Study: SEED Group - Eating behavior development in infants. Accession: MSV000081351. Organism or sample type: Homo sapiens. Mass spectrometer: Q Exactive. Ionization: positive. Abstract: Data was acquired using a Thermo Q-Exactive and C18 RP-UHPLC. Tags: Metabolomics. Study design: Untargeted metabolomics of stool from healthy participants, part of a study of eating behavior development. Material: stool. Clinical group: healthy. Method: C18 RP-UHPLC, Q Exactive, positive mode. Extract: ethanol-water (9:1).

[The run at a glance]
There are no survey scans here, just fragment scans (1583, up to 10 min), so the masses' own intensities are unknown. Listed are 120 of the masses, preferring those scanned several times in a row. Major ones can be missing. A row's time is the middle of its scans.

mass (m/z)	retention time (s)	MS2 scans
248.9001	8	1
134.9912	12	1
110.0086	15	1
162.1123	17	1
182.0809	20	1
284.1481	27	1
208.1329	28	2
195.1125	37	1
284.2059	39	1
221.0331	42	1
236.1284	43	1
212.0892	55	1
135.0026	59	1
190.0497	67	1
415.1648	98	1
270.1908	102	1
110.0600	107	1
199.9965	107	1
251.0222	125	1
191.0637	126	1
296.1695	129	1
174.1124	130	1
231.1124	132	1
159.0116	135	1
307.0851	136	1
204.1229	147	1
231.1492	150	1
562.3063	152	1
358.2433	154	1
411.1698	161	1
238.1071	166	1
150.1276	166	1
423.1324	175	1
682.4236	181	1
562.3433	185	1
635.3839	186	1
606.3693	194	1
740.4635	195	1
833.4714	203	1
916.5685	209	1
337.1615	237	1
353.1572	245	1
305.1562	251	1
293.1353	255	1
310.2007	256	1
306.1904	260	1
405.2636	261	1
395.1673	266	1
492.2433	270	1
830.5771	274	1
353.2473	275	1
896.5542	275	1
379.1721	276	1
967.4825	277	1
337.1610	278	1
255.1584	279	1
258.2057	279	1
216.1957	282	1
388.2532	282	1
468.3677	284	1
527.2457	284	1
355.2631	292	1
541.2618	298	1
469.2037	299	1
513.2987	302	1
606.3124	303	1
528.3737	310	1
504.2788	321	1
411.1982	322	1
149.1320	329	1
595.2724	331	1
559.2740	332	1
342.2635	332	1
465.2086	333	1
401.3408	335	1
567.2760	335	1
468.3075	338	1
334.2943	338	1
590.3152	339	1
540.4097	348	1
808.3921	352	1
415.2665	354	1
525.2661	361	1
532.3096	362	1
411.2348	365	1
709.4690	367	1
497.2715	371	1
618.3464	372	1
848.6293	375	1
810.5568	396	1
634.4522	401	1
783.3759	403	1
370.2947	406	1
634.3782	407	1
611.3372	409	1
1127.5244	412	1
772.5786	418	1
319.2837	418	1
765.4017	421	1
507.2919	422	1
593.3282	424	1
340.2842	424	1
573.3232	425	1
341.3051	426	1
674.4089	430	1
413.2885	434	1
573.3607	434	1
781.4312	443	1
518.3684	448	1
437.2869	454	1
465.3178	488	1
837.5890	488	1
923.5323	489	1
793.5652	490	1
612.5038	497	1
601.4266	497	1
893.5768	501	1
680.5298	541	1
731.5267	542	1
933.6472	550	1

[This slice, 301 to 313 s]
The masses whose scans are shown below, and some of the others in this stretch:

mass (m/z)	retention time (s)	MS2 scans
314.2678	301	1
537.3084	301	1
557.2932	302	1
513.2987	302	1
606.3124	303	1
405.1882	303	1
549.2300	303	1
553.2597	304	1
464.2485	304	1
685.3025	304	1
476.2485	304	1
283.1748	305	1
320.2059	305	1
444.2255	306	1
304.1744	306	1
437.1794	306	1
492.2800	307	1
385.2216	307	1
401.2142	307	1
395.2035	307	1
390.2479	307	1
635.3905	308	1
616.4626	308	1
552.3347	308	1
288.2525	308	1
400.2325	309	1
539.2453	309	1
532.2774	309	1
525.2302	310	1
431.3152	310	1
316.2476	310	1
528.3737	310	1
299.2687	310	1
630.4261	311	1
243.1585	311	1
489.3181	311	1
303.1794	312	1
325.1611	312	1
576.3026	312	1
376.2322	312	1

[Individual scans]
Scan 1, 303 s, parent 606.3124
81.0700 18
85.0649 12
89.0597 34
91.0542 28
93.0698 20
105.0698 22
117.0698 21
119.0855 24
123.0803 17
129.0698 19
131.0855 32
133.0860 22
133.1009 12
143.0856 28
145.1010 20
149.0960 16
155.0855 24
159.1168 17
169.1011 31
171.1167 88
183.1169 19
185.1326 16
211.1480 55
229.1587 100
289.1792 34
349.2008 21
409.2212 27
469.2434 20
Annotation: Ion C28H48NO13+, likely [M+NH4]+ of C28H44O13; structure open. Estimated probability 0.98.
Peak formulas, by exact mass: m/z 469.2434 C24H37O9+ (loss of C4H11NO4) | m/z 409.2212 C22H33O7+ (loss of C6H15NO6) | m/z 349.2008 C20H29O5+ | m/z 289.1792 C18H25O3+ | m/z 229.1587 C16H21O+ | m/z 211.1480 C16H19+ | m/z 185.1326 C14H17+ | m/z 183.1169 C14H15+ | m/z 171.1167 C13H15+ | m/z 169.1011 C13H13+ | m/z 159.1168 C12H15+ | m/z 155.0855 C12H11+ | m/z 149.0960 C10H13O+ | m/z 145.1010 C11H13+ | m/z 143.0856 C11H11+ | m/z 131.0855 C10H11+ | m/z 129.0698 C10H9+ | m/z 123.0803 C8H11O+ | m/z 119.0855 C9H11+ | m/z 117.0698 C9H9+ | m/z 105.0698 C8H9+ | m/z 93.0698 C7H9+ | m/z 91.0542 C7H7+ | m/z 89.0597 C4H9O2+ | m/z 85.0649 C5H9O+ | m/z 81.0700 C6H9+

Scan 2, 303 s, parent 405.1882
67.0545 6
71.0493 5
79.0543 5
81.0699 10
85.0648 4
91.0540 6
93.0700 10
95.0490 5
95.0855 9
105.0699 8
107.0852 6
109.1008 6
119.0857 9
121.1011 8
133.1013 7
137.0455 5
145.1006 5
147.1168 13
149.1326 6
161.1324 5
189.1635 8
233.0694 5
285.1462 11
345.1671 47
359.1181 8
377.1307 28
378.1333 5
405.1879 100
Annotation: Ion C20H30NaO7+, likely [M+Na]+ of C20H30O7; structure open. Estimated probability 0.98.
Peak formulas, by exact mass: m/z 405.1879 precursor | m/z 345.1671 C18H26NaO5+ (loss of C2H4O2) | m/z 285.1462 C16H22NaO3+ (loss of C4H8O4) | m/z 189.1635 C14H21+ | m/z 161.1324 C12H17+ | m/z 149.1326 C11H17+ | m/z 147.1168 C11H15+ | m/z 145.1006 C11H13+ | m/z 121.1011 C9H13+ | m/z 119.0857 C9H11+ | m/z 109.1008 C8H13+ | m/z 107.0852 C8H11+ | m/z 105.0699 C8H9+ | m/z 95.0855 C7H11+ | m/z 95.0490 C6H7O+ | m/z 93.0700 C7H9+ | m/z 91.0540 C7H7+ | m/z 85.0648 C5H9O+ | m/z 81.0699 C6H9+ | m/z 79.0543 C6H7+ | m/z 71.0493 C4H7O+ | m/z 67.0545 C5H7+

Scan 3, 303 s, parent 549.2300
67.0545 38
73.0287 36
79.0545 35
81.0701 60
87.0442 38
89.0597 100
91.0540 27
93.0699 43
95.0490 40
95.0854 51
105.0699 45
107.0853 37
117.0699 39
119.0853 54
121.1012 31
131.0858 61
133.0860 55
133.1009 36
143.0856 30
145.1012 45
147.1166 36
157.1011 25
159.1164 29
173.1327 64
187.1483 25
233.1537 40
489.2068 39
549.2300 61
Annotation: Ion C26H38NaO11+, likely [M+Na]+ of C26H38O11; structure open. Estimated probability 0.90.
Peak formulas, by exact mass: m/z 549.2300 precursor | m/z 489.2068 C24H34NaO9+ (loss of C2H4O2) | m/z 233.1537 C15H21O2+ | m/z 187.1483 C14H19+ | m/z 173.1327 C13H17+ | m/z 159.1164 C12H15+ | m/z 157.1011 C12H13+ | m/z 147.1166 C11H15+ | m/z 145.1012 C11H13+ | m/z 143.0856 C11H11+ | m/z 131.0858 C10H11+ | m/z 121.1012 C9H13+ | m/z 119.0853 C9H11+ | m/z 117.0699 C9H9+ | m/z 107.0853 C8H11+ | m/z 105.0699 C8H9+ | m/z 95.0854 C7H11+ | m/z 95.0490 C6H7O+ | m/z 93.0699 C7H9+ | m/z 91.0540 C7H7+ | m/z 89.0597 C4H9O2+ | m/z 87.0442 C4H7O2+ | m/z 81.0701 C6H9+ | m/z 79.0545 C6H7+ | m/z 73.0287 C3H5O2+ | m/z 67.0545 C5H7+

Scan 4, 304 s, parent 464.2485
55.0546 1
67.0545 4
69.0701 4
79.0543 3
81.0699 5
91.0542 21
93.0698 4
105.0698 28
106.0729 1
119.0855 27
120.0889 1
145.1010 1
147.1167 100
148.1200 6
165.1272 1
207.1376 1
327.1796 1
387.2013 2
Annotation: Ion C21H38NO10+, likely [M+NH4]+ of C21H34O10; structure open. Estimated probability 0.95. Likely class: Carboxylic acids and derivatives.
Peak formulas, by exact mass: m/z 147.1167 C11H15+ | m/z 119.0855 C9H11+ | m/z 105.0698 C8H9+ | m/z 91.0542 C7H7+ | m/z 81.0699 C6H9+ | m/z 67.0545 C5H7+

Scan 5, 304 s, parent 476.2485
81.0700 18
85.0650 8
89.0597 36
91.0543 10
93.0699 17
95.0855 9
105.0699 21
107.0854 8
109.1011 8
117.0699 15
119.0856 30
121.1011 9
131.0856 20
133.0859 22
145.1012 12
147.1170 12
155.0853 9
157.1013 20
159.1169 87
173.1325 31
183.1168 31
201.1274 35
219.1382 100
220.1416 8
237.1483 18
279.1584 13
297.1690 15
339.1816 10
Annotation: Ion C22H38NO10+, likely [M+NH4]+ of C22H34O10; structure open. Estimated probability 0.98.
Peak formulas, by exact mass: m/z 339.1816 C18H27O6+ (loss of C4H11NO4) | m/z 297.1690 C16H25O5+ (loss of C6H13NO5) | m/z 279.1584 C16H23O4+ (loss of C6H15NO6) | m/z 237.1483 C14H21O3+ | m/z 219.1382 C14H19O2+ | m/z 201.1274 C14H17O+ | m/z 183.1168 C14H15+ | m/z 173.1325 C13H17+ | m/z 159.1169 C12H15+ | m/z 157.1013 C12H13+ | m/z 155.0853 C12H11+ | m/z 147.1170 C11H15+ | m/z 145.1012 C11H13+ | m/z 131.0856 C10H11+ | m/z 121.1011 C9H13+ | m/z 119.0856 C9H11+ | m/z 117.0699 C9H9+ | m/z 109.1011 C8H13+ | m/z 107.0854 C8H11+ | m/z 105.0699 C8H9+ | m/z 95.0855 C7H11+ | m/z 93.0699 C7H9+ | m/z 91.0543 C7H7+ | m/z 89.0597 C4H9O2+ | m/z 85.0650 C5H9O+ | m/z 81.0700 C6H9+

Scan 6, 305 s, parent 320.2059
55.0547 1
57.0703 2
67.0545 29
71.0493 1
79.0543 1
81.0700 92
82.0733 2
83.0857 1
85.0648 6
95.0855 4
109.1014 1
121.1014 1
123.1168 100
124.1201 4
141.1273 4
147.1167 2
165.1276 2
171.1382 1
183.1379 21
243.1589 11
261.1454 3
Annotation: Ion C15H30NO6+, likely [M+NH4]+ of C15H26O6; structure open. Estimated probability 1.00.
Peak formulas, by exact mass: m/z 243.1589 C13H23O4+ (loss of C2H7NO2) | m/z 183.1379 C11H19O2+ (loss of C4H11NO4) | m/z 141.1273 C9H17O+ (loss of C6H13NO5) | m/z 123.1168 C9H15+ (loss of C6H15NO6) | m/z 95.0855 C7H11+ | m/z 85.0648 C5H9O+ | m/z 81.0700 C6H9+ | m/z 67.0545 C5H7+
Ranked candidates for C15H26O6 [M+NH4]+: 2,2-bis(acetyloxymethyl)heptyl acetate, CCCCCC(COC(C)=O)(COC(C)=O)COC(C)=O 0.32 | (6,7-diacetyloxy-5-ethylheptyl) acetate, CCC(CCCCOC(C)=O)C(COC(C)=O)OC(C)=O 0.04 | CCCCCCC(OC(C)=O)C(COC(C)=O)OC(C)=O (in silico) 0.04 | none of these 0.60

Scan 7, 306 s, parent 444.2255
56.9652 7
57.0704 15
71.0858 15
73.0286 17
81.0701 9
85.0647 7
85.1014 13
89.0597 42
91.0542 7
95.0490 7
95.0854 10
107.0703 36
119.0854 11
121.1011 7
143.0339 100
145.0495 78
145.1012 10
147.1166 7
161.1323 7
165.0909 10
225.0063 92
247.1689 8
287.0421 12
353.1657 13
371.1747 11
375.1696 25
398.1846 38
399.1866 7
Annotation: Composition C18H38NO9S+; not identified further. Estimated probability 0.97. Likely class: Fatty Acyls.
Peak formulas, by exact mass: m/z 398.1846 C16H32NO8S+ (loss of C2H6O) | m/z 375.1696 C14H31O9S+ (loss of C4H7N) | m/z 371.1747 C15H31O8S+ (loss of C3H7NO) | m/z 353.1657 C18H27NO4S+• | m/z 287.0421 C8H15O9S+ (loss of C10H23N) | m/z 247.1689 C16H23O2+ | m/z 225.0063 C6H9O7S+ | m/z 165.0909 C10H13O2+ | m/z 161.1323 C12H17+ | m/z 147.1166 C11H15+ | m/z 145.1012 C11H13+ | m/z 145.0495 C6H9O4+ | m/z 143.0339 C6H7O4+ | m/z 121.1011 C9H13+ | m/z 119.0854 C9H11+ | m/z 107.0703 C4H11O3+ | m/z 95.0854 C7H11+ | m/z 95.0490 C6H7O+ | m/z 91.0542 C7H7+ | m/z 89.0597 C4H9O2+ | m/z 85.1014 C6H13+ | m/z 85.0647 C5H9O+ | m/z 81.0701 C6H9+ | m/z 73.0286 C3H5O2+ | m/z 71.0858 C5H11+ | m/z 57.0704 C4H9+

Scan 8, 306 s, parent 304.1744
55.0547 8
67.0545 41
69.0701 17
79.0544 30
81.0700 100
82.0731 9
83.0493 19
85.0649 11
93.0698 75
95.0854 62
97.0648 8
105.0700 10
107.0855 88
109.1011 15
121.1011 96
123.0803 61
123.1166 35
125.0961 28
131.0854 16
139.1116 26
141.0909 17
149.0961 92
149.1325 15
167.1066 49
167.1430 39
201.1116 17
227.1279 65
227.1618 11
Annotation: Ion C14H26NO6+, likely [M+NH4]+ of C14H22O6; structure open. Estimated probability 0.93.
Peak formulas, by exact mass: m/z 227.1279 C12H19O4+ (loss of C2H7NO2) | m/z 201.1116 C10H17O4+ (loss of C4H9NO2) | m/z 167.1430 C11H19O+ (loss of C3H7NO5) | m/z 167.1066 C10H15O2+ (loss of C4H11NO4) | m/z 149.1325 C11H17+ (loss of C3H9NO6) | m/z 149.0961 C10H13O+ | m/z 141.0909 C8H13O2+ (loss of C6H13NO4) | m/z 139.1116 C9H15O+ (loss of C5H11NO5) | m/z 131.0854 C10H11+ | m/z 125.0961 C8H13O+ (loss of C6H13NO5) | m/z 123.1166 C9H15+ (loss of C5H11NO6) | m/z 123.0803 C8H11O+ (loss of C6H15NO5) | m/z 121.1011 C9H13+ (loss of C5H13NO6) | m/z 109.1011 C8H13+ (loss of C6H13NO6) | m/z 107.0855 C8H11+ (loss of C6H15NO6) | m/z 105.0700 C8H9+ | m/z 97.0648 C6H9O+ | m/z 95.0854 C7H11+ | m/z 93.0698 C7H9+ | m/z 85.0649 C5H9O+ | m/z 83.0493 C5H7O+ | m/z 81.0700 C6H9+ | m/z 79.0544 C6H7+ | m/z 69.0701 C5H9+ | m/z 67.0545 C5H7+ | m/z 55.0547 C4H7+

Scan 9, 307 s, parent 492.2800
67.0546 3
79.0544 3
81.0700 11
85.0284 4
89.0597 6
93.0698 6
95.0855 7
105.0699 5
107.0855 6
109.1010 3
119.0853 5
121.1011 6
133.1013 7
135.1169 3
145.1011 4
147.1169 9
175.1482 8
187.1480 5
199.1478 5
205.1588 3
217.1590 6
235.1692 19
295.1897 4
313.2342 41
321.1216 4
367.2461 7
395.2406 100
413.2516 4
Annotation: Ion C23H42NO10+, likely [M+NH4]+ of C23H38O10; structure open. Estimated probability 0.92.
Peak formulas, by exact mass: m/z 413.2516 C22H37O7+ (loss of CH5NO3) | m/z 395.2406 C22H35O6+ | m/z 367.2461 C21H35O5+ (loss of C2H7NO5) | m/z 295.1897 C17H27O4+ (loss of C6H15NO6) | m/z 235.1692 C15H23O2+ | m/z 217.1590 C15H21O+ | m/z 199.1478 C15H19+ | m/z 187.1480 C14H19+ | m/z 175.1482 C13H19+ | m/z 147.1169 C11H15+ | m/z 121.1011 C9H13+ | m/z 119.0853 C9H11+ | m/z 107.0855 C8H11+ | m/z 105.0699 C8H9+ | m/z 95.0855 C7H11+ | m/z 93.0698 C7H9+ | m/z 89.0597 C4H9O2+ | m/z 81.0700 C6H9+

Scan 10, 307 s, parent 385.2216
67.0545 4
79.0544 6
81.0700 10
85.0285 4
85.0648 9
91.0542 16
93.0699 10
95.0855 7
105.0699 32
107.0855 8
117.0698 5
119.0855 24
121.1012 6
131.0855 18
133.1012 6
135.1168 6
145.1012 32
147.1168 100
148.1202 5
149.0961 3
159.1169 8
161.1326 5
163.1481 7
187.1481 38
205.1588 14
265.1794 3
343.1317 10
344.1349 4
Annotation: Ion C20H33O7+, likely [M+H]+ of C20H32O7; structure open. Estimated probability 0.93.
Peak formulas, by exact mass: m/z 205.1588 C14H21O+ (loss of C6H12O6) | m/z 187.1481 C14H19+ (loss of C6H14O7) | m/z 163.1481 C12H19+ | m/z 161.1326 C12H17+ | m/z 159.1169 C12H15+ | m/z 147.1168 C11H15+ | m/z 145.1012 C11H13+ | m/z 135.1168 C10H15+ | m/z 131.0855 C10H11+ | m/z 121.1012 C9H13+ | m/z 119.0855 C9H11+ | m/z 117.0698 C9H9+ | m/z 107.0855 C8H11+ | m/z 105.0699 C8H9+ | m/z 95.0855 C7H11+ | m/z 93.0699 C7H9+ | m/z 91.0542 C7H7+ | m/z 85.0648 C5H9O+ | m/z 85.0285 C4H5O2+ | m/z 81.0700 C6H9+ | m/z 79.0544 C6H7+ | m/z 67.0545 C5H7+

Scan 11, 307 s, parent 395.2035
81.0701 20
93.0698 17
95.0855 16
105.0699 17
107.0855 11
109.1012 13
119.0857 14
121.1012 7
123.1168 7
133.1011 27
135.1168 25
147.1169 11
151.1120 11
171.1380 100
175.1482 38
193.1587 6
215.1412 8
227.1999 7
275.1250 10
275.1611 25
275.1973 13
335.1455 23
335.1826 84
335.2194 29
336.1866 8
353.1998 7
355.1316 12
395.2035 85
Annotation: Ion C19H32NaO7+, likely [M+Na]+ of C19H32O7; structure open. Estimated probability 0.97.
Peak formulas, by exact mass: m/z 395.2035 precursor | m/z 335.1826 C17H28NaO5+ (loss of C2H4O2) | m/z 335.1455 C16H24NaO6+ (loss of C3H8O) | m/z 275.1973 C16H28NaO2+ (loss of C3H4O5) | m/z 275.1611 C15H24NaO3+ (loss of C4H8O4) | m/z 275.1250 C14H20NaO4+ (loss of C5H12O3) | m/z 227.1999 C14H27O2+ (loss of C5H5NaO5) | m/z 215.1412 C13H20NaO+ (loss of C6H12O6) | m/z 193.1587 C13H21O+ | m/z 175.1482 C13H19+ | m/z 171.1380 C10H19O2+ | m/z 151.1120 C10H15O+ | m/z 147.1169 C11H15+ | m/z 135.1168 C10H15+ | m/z 123.1168 C9H15+ | m/z 121.1012 C9H13+ | m/z 119.0857 C9H11+ | m/z 109.1012 C8H13+ | m/z 107.0855 C8H11+ | m/z 105.0699 C8H9+ | m/z 95.0855 C7H11+ | m/z 93.0698 C7H9+ | m/z 81.0701 C6H9+

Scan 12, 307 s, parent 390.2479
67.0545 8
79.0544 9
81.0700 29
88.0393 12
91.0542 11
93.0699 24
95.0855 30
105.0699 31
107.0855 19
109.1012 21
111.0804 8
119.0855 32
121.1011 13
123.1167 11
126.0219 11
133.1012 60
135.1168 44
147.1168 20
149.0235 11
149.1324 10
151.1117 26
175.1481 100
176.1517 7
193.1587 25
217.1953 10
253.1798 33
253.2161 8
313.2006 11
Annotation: Appears at about the same time as scan 11, and together they fit one molecule, C19H32O7, as [M+Na]+ there and [M+NH4]+ here. The ion is then C19H36NO7+.
Peak formulas, by exact mass: m/z 313.2006 C17H29O5+ (loss of C2H7NO2) | m/z 253.2161 C16H29O2+ (loss of C3H7NO5) | m/z 253.1798 C15H25O3+ (loss of C4H11NO4) | m/z 217.1953 C16H25+ | m/z 193.1587 C13H21O+ (loss of C6H15NO6) | m/z 175.1481 C13H19+ | m/z 151.1117 C10H15O+ | m/z 149.1324 C11H17+ | m/z 149.0235 C8H5O3+ | m/z 147.1168 C11H15+ | m/z 135.1168 C10H15+ | m/z 123.1167 C9H15+ | m/z 121.1011 C9H13+ | m/z 119.0855 C9H11+ | m/z 111.0804 C7H11O+ | m/z 109.1012 C8H13+ | m/z 107.0855 C8H11+ | m/z 105.0699 C8H9+ | m/z 95.0855 C7H11+ | m/z 93.0699 C7H9+ | m/z 91.0542 C7H7+ | m/z 81.0700 C6H9+ | m/z 79.0544 C6H7+ | m/z 67.0545 C5H7+

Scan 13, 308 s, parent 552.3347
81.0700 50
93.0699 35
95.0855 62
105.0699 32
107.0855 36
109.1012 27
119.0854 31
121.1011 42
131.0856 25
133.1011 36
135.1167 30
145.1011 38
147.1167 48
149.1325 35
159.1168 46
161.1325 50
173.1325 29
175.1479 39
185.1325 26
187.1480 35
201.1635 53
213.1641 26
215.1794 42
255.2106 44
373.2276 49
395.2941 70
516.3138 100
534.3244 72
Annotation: Composition C30H50NO6S+; not identified further. Estimated probability 0.94. Likely class: Steroids and steroid derivatives.
Peak formulas, by exact mass: m/z 534.3244 C30H48NO5S+ (loss of H2O) | m/z 516.3138 C30H46NO4S+ (loss of 2 H2O) | m/z 395.2941 C27H39O2+ | m/z 255.2106 C19H27+ | m/z 215.1794 C16H23+ | m/z 213.1641 C16H21+ | m/z 201.1635 C15H21+ | m/z 187.1480 C14H19+ | m/z 185.1325 C14H17+ | m/z 175.1479 C13H19+ | m/z 173.1325 C13H17+ | m/z 161.1325 C12H17+ | m/z 159.1168 C12H15+ | m/z 149.1325 C11H17+ | m/z 147.1167 C11H15+ | m/z 145.1011 C11H13+ | m/z 135.1167 C10H15+ | m/z 131.0856 C10H11+ | m/z 121.1011 C9H13+ | m/z 119.0854 C9H11+ | m/z 109.1012 C8H13+ | m/z 107.0855 C8H11+ | m/z 105.0699 C8H9+ | m/z 95.0855 C7H11+ | m/z 93.0699 C7H9+ | m/z 81.0700 C6H9+

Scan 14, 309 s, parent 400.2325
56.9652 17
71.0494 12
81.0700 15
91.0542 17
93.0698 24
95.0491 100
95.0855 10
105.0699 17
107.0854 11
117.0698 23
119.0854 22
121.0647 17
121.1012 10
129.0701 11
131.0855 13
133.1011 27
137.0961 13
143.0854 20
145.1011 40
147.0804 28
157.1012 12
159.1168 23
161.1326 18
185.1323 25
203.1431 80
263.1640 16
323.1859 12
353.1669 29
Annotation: Ion C20H34NO7+, likely [M+NH4]+ of C20H30O7; structure open. Estimated probability 0.99.
Peak formulas, by exact mass: m/z 323.1859 C18H27O5+ (loss of C2H7NO2) | m/z 263.1640 C16H23O3+ (loss of C4H11NO4) | m/z 203.1431 C14H19O+ (loss of C6H15NO6) | m/z 185.1323 C14H17+ | m/z 161.1326 C12H17+ | m/z 159.1168 C12H15+ | m/z 157.1012 C12H13+ | m/z 147.0804 C10H11O+ | m/z 145.1011 C11H13+ | m/z 143.0854 C11H11+ | m/z 137.0961 C9H13O+ | m/z 131.0855 C10H11+ | m/z 129.0701 C10H9+ | m/z 121.1012 C9H13+ | m/z 121.0647 C8H9O+ | m/z 119.0854 C9H11+ | m/z 117.0698 C9H9+ | m/z 107.0854 C8H11+ | m/z 105.0699 C8H9+ | m/z 95.0855 C7H11+ | m/z 95.0491 C6H7O+ | m/z 93.0698 C7H9+ | m/z 91.0542 C7H7+ | m/z 81.0700 C6H9+ | m/z 71.0494 C4H7O+

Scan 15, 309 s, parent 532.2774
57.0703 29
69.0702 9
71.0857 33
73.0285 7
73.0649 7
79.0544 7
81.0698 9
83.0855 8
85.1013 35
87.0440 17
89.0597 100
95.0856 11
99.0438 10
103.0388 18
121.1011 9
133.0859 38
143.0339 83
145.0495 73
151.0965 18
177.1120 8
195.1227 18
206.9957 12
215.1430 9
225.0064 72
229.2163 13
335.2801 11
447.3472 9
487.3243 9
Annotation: Ion C22H46NO11S+, likely [M+NH4]+ of C22H42O11S; structure open. Estimated probability 0.93. Likely class: Fatty Acyls.
Peak formulas, by exact mass: m/z 335.2801 C18H39O5+ (loss of C4H7NO6S) | m/z 229.2163 C14H29O2+ | m/z 225.0064 C6H9O7S+ | m/z 215.1430 C15H19O+ | m/z 206.9957 C6H7O6S+ | m/z 195.1227 C8H19O5+ | m/z 177.1120 C8H17O4+ | m/z 151.0965 C6H15O4+ | m/z 145.0495 C6H9O4+ | m/z 143.0339 C6H7O4+ | m/z 121.1011 C9H13+ | m/z 103.0388 C4H7O3+ | m/z 99.0438 C5H7O2+ | m/z 95.0856 C7H11+ | m/z 89.0597 C4H9O2+ | m/z 87.0440 C4H7O2+ | m/z 85.1013 C6H13+ | m/z 83.0855 C6H11+ | m/z 81.0698 C6H9+ | m/z 79.0544 C6H7+ | m/z 73.0649 C4H9O+ | m/z 73.0285 C3H5O2+ | m/z 71.0857 C5H11+ | m/z 69.0702 C5H9+ | m/z 57.0703 C4H9+

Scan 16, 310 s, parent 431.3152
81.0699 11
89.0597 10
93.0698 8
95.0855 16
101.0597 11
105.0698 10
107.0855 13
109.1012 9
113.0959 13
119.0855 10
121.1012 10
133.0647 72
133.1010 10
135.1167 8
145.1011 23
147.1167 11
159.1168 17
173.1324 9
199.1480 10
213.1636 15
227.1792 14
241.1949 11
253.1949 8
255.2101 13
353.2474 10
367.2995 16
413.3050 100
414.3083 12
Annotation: Composition C27H43O4+; not identified further. Estimated probability 1.00. Likely class: Steroids and steroid derivatives.
Peak formulas, by exact mass: m/z 413.3050 C27H41O3+ (loss of H2O) | m/z 367.2995 C26H39O+ (loss of CH2O2 + H2O) | m/z 353.2474 C24H33O2+ | m/z 255.2101 C19H27+ (loss of C8H16O4) | m/z 253.1949 C19H25+ (loss of C8H18O4) | m/z 241.1949 C18H25+ (loss of C9H18O4) | m/z 227.1792 C17H23+ | m/z 213.1636 C16H21+ | m/z 199.1480 C15H19+ | m/z 173.1324 C13H17+ | m/z 159.1168 C12H15+ | m/z 147.1167 C11H15+ | m/z 145.1011 C11H13+ | m/z 135.1167 C10H15+ | m/z 133.0647 C9H9O+ | m/z 121.1012 C9H13+ | m/z 119.0855 C9H11+ | m/z 113.0959 C7H13O+ | m/z 109.1012 C8H13+ | m/z 107.0855 C8H11+ | m/z 105.0698 C8H9+ | m/z 101.0597 C5H9O2+ | m/z 95.0855 C7H11+ | m/z 93.0698 C7H9+ | m/z 81.0699 C6H9+

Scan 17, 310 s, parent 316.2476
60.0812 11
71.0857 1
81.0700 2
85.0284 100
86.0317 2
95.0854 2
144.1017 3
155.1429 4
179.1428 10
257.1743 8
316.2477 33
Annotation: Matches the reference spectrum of CAR 10:0: C17H33NO4, ion [M+H]+. (acylcarnitine).
Peak formulas, by exact mass: m/z 316.2477 precursor | m/z 257.1743 C14H25O4+ (loss of C3H9N) | m/z 155.1429 C10H19O+ (loss of C7H15NO3) | m/z 144.1017 C7H14NO2+ (loss of C10H20O2) | m/z 95.0854 C7H11+ | m/z 85.0284 C4H5O2+ | m/z 81.0700 C6H9+ | m/z 71.0857 C5H11+ | m/z 60.0812 C3H10N+

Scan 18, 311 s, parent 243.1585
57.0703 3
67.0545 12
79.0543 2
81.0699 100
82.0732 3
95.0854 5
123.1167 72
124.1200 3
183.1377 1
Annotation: Ion C13H23O4+, likely [M+H]+ of C13H22O4; structure open. Estimated probability 0.94.
Peak formulas, by exact mass: m/z 123.1167 C9H15+ (loss of C4H8O4) | m/z 95.0854 C7H11+ (loss of C6H12O4) | m/z 81.0699 C6H9+ (loss of C7H14O4) | m/z 67.0545 C5H7+ (loss of C8H16O4)

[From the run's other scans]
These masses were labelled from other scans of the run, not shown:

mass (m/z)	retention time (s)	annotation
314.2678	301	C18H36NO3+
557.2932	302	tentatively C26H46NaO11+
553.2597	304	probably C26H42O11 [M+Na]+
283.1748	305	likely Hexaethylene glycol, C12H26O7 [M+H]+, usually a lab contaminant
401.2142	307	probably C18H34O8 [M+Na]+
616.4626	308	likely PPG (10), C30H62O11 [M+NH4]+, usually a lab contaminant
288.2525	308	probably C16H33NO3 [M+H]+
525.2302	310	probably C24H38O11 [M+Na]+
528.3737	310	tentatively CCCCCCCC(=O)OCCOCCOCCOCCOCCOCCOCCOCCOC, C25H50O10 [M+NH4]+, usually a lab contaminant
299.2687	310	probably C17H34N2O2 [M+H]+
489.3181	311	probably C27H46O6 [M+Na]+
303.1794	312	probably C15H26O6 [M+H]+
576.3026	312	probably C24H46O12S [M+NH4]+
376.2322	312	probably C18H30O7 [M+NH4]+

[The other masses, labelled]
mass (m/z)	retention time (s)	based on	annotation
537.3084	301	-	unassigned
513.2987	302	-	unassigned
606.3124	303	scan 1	probably C28H44O13 [M+NH4]+
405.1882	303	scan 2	probably C20H30O7 [M+Na]+
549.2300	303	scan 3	probably C26H38O11 [M+Na]+
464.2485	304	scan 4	probably C21H34O10 [M+NH4]+
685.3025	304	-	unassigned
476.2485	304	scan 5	probably C22H34O10 [M+NH4]+
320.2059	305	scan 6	probably C15H26O6 [M+NH4]+
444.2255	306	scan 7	C18H38NO9S+
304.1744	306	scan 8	probably C14H22O6 [M+NH4]+
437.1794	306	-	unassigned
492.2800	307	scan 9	probably C23H38O10 [M+NH4]+
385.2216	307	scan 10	probably C20H32O7 [M+H]+
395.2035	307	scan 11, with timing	probably [M+Na]+ of the molecule that gives 390.2479 (C19H32O7)
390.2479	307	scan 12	probably C19H32O7 [M+NH4]+
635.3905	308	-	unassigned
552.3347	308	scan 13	C30H50NO6S+
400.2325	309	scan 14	probably C20H30O7 [M+NH4]+
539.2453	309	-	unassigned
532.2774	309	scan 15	probably C22H42O11S [M+NH4]+
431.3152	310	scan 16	C27H43O4+
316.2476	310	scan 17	putatively CAR 10:0, C17H33NO4 [M+H]+
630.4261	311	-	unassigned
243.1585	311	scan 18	probably C13H22O4 [M+H]+
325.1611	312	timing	probably [M+Na]+ of the molecule that gives 303.1794 (C15H26O6)

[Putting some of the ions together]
- At 307 s, 2 masses probably come from one molecule, C19H32O7: 390.2479 [M+NH4]+ and 395.2035 [M+Na]+.
- At 312 s, 2 masses probably come from one molecule, C15H26O6: 303.1794 [M+H]+ and 325.1611 [M+Na]+.